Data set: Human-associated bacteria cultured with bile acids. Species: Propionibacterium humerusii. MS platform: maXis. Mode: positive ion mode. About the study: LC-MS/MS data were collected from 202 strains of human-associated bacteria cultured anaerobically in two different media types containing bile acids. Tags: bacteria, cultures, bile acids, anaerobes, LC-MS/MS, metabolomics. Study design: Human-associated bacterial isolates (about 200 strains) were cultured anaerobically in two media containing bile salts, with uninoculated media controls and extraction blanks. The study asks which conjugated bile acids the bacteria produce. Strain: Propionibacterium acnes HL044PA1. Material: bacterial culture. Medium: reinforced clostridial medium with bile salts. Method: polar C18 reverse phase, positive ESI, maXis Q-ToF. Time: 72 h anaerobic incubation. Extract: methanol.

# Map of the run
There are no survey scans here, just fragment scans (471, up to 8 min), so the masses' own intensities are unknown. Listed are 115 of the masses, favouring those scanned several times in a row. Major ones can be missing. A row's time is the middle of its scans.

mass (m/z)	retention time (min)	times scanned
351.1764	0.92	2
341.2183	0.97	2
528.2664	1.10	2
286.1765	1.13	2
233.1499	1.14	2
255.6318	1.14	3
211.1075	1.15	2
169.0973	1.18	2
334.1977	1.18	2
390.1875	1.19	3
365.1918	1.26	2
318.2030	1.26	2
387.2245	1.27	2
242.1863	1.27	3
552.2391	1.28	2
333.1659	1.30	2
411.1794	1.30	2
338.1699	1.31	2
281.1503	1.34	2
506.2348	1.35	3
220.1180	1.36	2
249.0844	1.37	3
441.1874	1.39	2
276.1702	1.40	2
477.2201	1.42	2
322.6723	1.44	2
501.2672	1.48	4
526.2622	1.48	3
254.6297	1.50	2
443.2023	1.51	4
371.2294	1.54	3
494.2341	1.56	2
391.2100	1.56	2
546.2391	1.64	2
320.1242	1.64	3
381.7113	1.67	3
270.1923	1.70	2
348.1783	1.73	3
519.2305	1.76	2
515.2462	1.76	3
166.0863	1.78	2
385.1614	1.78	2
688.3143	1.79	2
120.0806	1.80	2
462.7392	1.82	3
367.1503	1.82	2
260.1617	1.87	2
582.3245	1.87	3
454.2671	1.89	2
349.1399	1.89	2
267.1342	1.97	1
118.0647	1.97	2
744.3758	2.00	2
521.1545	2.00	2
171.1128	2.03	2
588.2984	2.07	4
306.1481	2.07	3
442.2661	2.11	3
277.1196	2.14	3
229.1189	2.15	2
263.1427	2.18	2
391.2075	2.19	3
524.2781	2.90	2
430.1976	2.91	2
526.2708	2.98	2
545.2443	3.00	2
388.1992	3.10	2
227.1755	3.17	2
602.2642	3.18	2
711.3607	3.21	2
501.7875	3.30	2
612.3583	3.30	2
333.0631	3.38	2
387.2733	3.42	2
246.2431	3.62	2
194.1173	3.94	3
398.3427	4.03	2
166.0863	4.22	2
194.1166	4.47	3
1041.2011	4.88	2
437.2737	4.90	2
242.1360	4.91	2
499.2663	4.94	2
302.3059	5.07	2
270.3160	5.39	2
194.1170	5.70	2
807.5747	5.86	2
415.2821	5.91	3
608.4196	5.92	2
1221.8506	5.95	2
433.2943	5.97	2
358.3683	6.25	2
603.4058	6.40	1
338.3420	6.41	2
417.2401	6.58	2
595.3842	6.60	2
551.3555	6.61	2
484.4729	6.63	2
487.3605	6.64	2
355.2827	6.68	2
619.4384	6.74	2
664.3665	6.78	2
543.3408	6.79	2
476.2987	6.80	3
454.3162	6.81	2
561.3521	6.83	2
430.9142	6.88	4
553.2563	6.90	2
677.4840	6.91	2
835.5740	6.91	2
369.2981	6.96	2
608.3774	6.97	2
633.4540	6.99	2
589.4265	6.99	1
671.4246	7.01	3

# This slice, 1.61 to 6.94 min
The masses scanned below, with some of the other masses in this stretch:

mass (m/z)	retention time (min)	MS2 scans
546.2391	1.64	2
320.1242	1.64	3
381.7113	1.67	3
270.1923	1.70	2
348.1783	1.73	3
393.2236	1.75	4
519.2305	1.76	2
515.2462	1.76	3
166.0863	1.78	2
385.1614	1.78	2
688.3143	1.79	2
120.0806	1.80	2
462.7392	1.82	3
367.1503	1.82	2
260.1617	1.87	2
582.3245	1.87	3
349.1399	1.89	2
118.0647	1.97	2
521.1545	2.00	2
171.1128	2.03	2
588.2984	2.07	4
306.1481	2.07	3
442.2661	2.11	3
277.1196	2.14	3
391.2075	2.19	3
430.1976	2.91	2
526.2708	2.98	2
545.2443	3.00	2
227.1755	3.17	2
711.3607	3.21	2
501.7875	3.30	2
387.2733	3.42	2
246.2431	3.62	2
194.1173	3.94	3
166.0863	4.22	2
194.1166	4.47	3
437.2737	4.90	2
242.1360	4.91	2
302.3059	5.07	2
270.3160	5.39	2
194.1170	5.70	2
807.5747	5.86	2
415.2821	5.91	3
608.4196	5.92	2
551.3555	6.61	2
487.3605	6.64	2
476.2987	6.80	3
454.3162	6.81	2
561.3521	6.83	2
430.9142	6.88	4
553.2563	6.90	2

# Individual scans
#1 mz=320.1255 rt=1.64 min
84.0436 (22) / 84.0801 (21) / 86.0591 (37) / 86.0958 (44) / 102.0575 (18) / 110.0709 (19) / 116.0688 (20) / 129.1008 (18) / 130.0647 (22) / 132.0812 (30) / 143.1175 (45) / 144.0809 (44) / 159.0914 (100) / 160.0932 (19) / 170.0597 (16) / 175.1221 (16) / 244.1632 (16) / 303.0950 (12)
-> [M+H]+ of C15H17N3O5; a weak lead is Tryptophyl-Aspartate, NC(Cc1c[nH]c2ccccc12)C(=O)NC(CC(=O)O)C(=O)O or something close to it. Class: Carboxylic acids and derivatives.

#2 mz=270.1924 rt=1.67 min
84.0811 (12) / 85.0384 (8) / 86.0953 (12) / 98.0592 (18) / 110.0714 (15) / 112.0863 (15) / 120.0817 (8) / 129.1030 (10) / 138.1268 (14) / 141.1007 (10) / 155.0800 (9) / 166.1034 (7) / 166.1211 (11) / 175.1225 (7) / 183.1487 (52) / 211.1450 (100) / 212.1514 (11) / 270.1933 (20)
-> Ion formula probably C12H24N5O2+.
Structure candidates for C12H23N5O2 [M+H]+, most likely first:
- cyclo(L-Leu-Arg), CC(C)CC1NC(=O)C(CCCNC(=N)N)NC1=O, p=0.39
- something else, p=0.61

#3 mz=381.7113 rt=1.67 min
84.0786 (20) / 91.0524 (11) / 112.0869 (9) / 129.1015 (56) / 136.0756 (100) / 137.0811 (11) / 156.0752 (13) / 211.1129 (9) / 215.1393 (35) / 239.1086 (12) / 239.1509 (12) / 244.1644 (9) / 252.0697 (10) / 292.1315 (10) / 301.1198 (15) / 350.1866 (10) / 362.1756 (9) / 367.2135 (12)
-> No confident match or formula.

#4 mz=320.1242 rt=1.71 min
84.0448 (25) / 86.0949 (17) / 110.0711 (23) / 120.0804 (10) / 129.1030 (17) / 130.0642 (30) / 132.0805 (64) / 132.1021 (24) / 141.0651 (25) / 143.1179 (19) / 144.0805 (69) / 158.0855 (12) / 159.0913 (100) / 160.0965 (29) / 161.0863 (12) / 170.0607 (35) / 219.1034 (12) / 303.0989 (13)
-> Assigned ions: 170.0607 C11H8NO+, 159.0913 C10H11N2+, 144.0805 C10H10N+, 141.0651 C6H9N2O2+, 132.0805 C9H10N+, 130.0642 C9H8N+. Likely Tryptophyl-Aspartate, NC(Cc1c[nH]c2ccccc12)C(=O)NC(CC(=O)O)C(=O)O or a close isomer (C15H17N3O5, [M+H]+). Class: Carboxylic acids and derivatives.

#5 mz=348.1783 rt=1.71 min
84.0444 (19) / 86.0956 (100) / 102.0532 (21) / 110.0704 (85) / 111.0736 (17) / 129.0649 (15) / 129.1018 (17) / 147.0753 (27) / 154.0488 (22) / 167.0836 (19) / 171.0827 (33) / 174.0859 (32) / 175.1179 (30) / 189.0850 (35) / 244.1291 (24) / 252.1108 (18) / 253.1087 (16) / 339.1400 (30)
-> Ion formula probably C14H26N3O7+. This scan alone may not settle the call.

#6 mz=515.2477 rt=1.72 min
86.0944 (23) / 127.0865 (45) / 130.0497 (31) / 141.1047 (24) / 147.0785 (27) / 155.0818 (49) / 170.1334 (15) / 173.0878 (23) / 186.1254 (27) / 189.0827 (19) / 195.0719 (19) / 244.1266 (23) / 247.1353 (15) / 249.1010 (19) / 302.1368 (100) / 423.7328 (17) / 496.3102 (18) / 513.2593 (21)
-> Ion formula probably C21H35N6O9+. This scan alone may not settle the call.
Structure candidates for C21H34N6O9 [M+H]+, most likely first:
- CC(C)C(NC(=O)C(N)CC(N)=O)C(=O)N1CCCC1C(=O)NCC(=O)NC(CCC(=O)O)C(=O)O (in silico), p=0.11
- something else, p=0.89

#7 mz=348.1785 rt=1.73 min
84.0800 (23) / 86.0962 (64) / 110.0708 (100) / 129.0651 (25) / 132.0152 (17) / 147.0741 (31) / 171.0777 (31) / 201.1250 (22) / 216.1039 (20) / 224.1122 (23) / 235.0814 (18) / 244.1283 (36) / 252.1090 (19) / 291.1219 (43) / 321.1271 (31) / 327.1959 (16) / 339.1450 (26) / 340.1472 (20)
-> Ion formula probably C14H26N3O7+. This scan alone may not settle the call.

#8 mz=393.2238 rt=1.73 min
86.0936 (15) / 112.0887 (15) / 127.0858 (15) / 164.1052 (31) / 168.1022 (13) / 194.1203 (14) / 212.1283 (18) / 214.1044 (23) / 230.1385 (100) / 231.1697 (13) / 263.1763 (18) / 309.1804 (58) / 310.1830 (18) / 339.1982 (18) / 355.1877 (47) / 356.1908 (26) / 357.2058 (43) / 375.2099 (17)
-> Ion formula probably C17H33N2O8+. This scan alone may not settle the call.

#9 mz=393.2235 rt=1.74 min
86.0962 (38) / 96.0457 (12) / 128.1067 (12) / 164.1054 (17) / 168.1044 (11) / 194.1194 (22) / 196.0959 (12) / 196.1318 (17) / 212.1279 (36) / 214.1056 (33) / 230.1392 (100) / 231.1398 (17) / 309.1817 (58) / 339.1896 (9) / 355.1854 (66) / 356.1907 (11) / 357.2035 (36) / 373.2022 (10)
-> Assigned product ions: 357.2035 C17H29N2O6+, 309.1817 C16H25N2O4+, 230.1392 C11H20NO4+, 212.1279 C11H18NO3+, 196.0959 C10H14NO3+, 86.0962 C5H12N+. Ion C17H33N2O8+, likely [M+H]+ of C17H32N2O8; structure open.

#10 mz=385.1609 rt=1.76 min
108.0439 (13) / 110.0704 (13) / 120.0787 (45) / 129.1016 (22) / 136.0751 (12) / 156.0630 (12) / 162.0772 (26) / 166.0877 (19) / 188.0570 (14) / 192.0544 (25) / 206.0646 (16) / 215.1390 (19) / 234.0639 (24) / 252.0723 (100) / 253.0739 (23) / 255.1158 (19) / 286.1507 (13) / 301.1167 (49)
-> Ion C17H25N2O8+, likely [M+H]+ of C17H24N2O8; structure open. This scan alone may not settle the call.
Structure candidates for C17H24N2O8 [M+H]+, most likely first:
- O=C(CNCC(=O)C(O)C(O)C(O)CO)NC(Cc1ccccc1)C(=O)O (in silico), p=0.13
- something else, p=0.87

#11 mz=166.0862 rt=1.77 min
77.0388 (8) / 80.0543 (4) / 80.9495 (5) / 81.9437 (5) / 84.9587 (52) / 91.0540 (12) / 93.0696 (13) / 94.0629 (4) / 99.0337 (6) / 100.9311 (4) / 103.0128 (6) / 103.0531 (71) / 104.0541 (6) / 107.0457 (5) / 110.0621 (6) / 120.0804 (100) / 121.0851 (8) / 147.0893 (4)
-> Likely Phenylalanine, NC(Cc1ccccc1)C(=O)O (C9H11NO2, [M+H]+). This scan alone may not settle the call.
Structure candidates for C9H11NO2 [M+H]+, most likely first:
- Phenylalanine, NC(Cc1ccccc1)C(=O)O, p=0.82
- something else, p=0.18

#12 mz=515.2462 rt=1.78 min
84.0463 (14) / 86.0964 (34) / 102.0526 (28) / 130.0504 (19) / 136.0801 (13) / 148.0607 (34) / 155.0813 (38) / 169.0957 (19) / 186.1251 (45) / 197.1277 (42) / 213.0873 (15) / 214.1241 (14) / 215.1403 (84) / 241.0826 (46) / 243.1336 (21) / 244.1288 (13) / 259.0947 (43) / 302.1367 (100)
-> Ion C21H35N6O9+, likely [M+H]+ of C21H34N6O9; structure open. Class: Carboxylic acids and derivatives. This scan alone may not settle the call.
Structure candidates for C21H34N6O9 [M+H]+, most likely first:
- CC(C)C(NC(=O)C(N)CC(N)=O)C(=O)N1CCCC1C(=O)NCC(=O)NC(CCC(=O)O)C(=O)O (in silico), p=0.19
- something else, p=0.81

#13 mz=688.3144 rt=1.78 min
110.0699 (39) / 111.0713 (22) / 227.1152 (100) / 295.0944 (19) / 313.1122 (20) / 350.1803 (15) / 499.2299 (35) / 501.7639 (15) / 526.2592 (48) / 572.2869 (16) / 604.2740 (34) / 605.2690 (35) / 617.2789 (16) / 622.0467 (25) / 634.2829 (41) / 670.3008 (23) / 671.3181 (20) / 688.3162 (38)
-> Losses from the precursor: H2O to 670.3008, 3 H2O to 634.2829, C6H10O5 to 526.2592.

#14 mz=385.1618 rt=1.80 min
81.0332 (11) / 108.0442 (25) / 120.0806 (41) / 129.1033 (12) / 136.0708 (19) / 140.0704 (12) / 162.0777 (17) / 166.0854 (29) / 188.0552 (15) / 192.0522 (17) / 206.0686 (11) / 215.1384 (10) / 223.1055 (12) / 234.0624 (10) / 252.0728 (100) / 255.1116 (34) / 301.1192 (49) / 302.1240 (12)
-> Ion C17H25N2O8+, likely [M+H]+ of C17H24N2O8; structure open.
Structure candidates for C17H24N2O8 [M+H]+, most likely first:
- O=C(CNCC(=O)C(O)C(O)C(O)CO)NC(Cc1ccccc1)C(=O)O (in silico), p=0.17
- something else, p=0.83

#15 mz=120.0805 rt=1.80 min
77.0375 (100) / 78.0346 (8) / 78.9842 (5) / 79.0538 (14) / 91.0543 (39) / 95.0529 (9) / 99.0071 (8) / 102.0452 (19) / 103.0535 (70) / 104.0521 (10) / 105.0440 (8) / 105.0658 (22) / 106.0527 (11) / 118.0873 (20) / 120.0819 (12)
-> Ion formula C8H10N+; adduct and structure open. This scan alone may not settle the call.

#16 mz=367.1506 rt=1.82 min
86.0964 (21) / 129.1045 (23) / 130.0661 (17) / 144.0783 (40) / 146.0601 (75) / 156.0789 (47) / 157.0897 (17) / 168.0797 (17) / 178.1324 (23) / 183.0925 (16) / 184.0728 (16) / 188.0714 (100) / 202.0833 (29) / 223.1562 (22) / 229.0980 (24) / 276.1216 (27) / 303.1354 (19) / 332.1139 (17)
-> Assigned product ions: 276.1216 C15H18NO4+, 229.0980 C13H13N2O2+, 188.0714 C11H10NO2+, 146.0601 C9H8NO+. Tentatively 1-beta-D-Glucopyranosyl-L-tryptophan, NC(Cc1cn(C2OC(CO)C(O)C(O)C2O)c2ccccc12)C(=O)O (C17H22N2O7, [M+H]+). Class: Nucleoside and nucleotide analogues.
Structure candidates for C17H22N2O7 [M+H]+, most likely first:
- 1-beta-D-Glucopyranosyl-L-tryptophan, NC(Cc1cn(C2OC(CO)C(O)C(O)C2O)c2ccccc12)C(=O)O, p=0.65
- Tryptophan 2-C-mannoside, NC(Cc1c(C2OC(CO)C(O)C(O)C2O)[nH]c2ccccc12)C(=O)O, p=0.09
- something else, p=0.26

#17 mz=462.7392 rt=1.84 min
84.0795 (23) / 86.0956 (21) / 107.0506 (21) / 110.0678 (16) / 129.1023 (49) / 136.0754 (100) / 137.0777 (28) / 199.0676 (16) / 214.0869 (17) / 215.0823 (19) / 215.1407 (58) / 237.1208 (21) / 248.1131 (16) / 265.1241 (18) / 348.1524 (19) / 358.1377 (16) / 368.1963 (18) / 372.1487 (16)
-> Fragments with one fitting formula: 86.0956 C5H12N+.

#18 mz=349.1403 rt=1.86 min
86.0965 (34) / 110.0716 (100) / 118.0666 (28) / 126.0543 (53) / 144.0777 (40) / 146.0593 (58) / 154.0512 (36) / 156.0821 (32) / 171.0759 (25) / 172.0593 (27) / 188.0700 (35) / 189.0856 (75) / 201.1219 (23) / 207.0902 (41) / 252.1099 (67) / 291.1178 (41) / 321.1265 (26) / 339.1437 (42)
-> Ion formula C17H21N2O6+; adduct and structure open. This scan alone may not settle the call.

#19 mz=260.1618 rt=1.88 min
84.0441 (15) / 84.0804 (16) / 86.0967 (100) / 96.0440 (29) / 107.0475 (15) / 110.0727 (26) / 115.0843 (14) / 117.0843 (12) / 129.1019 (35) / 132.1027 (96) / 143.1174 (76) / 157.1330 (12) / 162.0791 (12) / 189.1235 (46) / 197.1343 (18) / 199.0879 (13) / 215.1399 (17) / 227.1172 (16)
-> Ion C11H22N3O4+, likely [M+H]+ of C11H21N3O4; structure open. This scan alone may not settle the call.
Structure candidates for C11H21N3O4 [M+H]+, most likely first:
- Gly-Ala-Ile, CCC(C)C(NC(=O)C(C)NC(=O)CN)C(=O)O, p=0.12
- Ala-Gly-Ile, CCC(C)C(NC(=O)CNC(=O)C(C)N)C(=O)O, p=0.06
- something else, p=0.82

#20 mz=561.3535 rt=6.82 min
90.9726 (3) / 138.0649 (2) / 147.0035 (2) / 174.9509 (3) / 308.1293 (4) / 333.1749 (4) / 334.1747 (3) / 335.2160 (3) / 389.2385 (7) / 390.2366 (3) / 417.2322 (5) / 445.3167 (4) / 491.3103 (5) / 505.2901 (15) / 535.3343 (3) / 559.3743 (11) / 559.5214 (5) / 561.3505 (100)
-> Ion formula probably C29H50N2NaO7+. This scan alone may not settle the call.
Structure candidates for C29H50N2O7 [M+Na]+, most likely first:
- CCCCCCCCCCCCCCCC(=O)NC(CCC(=O)ON1C(=O)CCC1=O)C(=O)OC(C)(C)C, p=0.31
- CC1CCCCCCCCCC(OC(=O)CCC(=O)OC(C)(C)C)C(=O)CC(N2CCN(C)CC2)C(=O)O1, p=0.03
- something else, p=0.66

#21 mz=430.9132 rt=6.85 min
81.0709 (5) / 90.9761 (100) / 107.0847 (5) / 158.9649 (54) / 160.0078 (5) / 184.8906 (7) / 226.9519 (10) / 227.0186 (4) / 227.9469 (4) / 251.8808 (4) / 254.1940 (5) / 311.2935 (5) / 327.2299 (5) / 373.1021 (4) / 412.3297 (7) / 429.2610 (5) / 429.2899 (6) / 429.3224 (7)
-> Likely salt cluster ion.

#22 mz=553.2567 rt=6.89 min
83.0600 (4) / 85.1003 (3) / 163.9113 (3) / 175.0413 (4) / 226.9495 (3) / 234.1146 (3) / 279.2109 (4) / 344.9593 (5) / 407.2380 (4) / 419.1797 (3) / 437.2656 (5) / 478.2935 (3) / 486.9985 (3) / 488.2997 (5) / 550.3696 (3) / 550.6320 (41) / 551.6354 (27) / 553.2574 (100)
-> Fragments with one fitting formula: 85.1003 C6H13+, 83.0600 C4H7N2+.

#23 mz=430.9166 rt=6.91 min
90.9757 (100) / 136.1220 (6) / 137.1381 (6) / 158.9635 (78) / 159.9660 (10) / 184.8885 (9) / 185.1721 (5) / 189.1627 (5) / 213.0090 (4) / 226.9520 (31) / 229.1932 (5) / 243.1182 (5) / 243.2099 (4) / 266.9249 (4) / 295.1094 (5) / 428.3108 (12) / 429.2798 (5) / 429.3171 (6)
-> Likely salt cluster ion.

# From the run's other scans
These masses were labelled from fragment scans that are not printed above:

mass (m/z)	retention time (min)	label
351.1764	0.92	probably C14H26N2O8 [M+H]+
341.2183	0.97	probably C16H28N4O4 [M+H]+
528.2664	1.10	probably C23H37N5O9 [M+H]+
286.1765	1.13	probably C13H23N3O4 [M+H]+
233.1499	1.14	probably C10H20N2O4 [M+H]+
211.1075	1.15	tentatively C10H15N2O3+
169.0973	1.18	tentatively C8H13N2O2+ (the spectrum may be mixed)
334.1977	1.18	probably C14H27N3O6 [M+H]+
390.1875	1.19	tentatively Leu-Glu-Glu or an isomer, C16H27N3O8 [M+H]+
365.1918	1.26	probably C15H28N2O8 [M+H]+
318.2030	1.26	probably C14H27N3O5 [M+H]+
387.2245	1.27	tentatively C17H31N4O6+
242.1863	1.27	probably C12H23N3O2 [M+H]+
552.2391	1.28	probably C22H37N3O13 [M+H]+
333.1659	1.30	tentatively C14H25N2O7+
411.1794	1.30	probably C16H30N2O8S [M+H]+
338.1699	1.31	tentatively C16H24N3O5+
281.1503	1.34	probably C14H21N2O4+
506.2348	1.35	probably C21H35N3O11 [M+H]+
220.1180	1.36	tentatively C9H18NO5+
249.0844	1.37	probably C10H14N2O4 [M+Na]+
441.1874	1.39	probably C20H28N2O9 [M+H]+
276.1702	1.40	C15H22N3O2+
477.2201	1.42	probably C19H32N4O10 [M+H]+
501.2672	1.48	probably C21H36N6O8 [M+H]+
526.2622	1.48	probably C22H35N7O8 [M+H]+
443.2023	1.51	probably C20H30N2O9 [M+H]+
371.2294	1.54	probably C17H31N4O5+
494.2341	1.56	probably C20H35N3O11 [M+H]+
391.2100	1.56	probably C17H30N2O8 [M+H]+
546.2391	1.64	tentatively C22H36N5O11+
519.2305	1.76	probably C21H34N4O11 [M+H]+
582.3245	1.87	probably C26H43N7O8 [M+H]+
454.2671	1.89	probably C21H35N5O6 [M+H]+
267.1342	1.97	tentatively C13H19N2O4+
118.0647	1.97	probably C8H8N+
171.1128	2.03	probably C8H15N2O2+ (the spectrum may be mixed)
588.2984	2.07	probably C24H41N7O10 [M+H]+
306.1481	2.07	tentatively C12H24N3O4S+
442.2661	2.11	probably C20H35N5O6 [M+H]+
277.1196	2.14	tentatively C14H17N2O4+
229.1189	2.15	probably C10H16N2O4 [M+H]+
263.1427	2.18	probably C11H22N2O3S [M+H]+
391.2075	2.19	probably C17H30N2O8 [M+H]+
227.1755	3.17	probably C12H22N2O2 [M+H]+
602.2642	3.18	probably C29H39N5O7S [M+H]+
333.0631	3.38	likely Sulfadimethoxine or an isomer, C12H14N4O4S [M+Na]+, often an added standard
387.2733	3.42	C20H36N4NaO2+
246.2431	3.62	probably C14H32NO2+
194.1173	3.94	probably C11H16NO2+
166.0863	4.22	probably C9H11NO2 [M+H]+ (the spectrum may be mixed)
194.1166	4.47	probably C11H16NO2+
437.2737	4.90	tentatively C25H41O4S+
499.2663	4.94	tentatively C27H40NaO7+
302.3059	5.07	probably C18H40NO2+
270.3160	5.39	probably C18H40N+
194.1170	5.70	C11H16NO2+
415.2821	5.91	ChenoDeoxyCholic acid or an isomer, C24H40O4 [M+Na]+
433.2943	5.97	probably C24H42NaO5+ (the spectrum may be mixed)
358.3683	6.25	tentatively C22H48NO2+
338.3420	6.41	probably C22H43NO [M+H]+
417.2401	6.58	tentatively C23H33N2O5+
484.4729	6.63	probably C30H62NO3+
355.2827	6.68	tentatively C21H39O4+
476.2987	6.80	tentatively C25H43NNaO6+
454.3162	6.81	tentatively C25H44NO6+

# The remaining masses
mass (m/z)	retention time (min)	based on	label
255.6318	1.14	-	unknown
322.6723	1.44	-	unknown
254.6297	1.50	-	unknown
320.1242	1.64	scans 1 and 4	likely Tryptophyl-Aspartate or an isomer, C15H17N3O5 [M+H]+
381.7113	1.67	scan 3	unknown
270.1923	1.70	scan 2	tentatively C12H24N5O2+
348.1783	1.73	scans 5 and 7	tentatively C14H26N3O7+
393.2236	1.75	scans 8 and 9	probably C17H32N2O8 [M+H]+
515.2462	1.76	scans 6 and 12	probably C21H34N6O9 [M+H]+
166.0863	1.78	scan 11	likely Phenylalanine, C9H11NO2 [M+H]+
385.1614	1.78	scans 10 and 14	probably C17H24N2O8 [M+H]+
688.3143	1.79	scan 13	unknown
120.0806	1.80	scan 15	probably C8H10N+
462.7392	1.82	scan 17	unknown
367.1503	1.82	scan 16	tentatively 1-beta-D-Glucopyranosyl-L-tryptophan, C17H22N2O7 [M+H]+
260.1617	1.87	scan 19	probably C11H21N3O4 [M+H]+
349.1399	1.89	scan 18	probably C17H21N2O6+
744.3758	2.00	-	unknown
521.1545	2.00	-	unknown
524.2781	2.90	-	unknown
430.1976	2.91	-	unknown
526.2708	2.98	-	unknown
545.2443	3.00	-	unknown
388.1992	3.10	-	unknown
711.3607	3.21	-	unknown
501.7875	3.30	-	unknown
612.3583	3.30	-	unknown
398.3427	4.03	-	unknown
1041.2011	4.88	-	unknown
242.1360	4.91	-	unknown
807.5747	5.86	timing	probably [2M+Na]+ of the molecule that gives 415.2821 (ChenoDeoxyCholic acid or an isomer)
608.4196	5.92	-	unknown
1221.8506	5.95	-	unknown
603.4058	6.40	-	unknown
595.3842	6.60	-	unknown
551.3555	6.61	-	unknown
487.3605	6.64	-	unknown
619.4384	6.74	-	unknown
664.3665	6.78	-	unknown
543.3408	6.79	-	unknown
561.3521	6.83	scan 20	tentatively C29H50N2NaO7+
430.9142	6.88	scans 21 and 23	probably a salt cluster ion
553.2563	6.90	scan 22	unknown
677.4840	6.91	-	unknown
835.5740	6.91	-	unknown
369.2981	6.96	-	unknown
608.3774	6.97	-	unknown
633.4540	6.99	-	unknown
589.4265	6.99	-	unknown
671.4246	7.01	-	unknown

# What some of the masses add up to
- At 5.91 min, 2 masses probably come from one molecule, ChenoDeoxyCholic acid or an isomer (C24H40O4): 415.2821 [M+Na]+ and 807.5747 [2M+Na]+.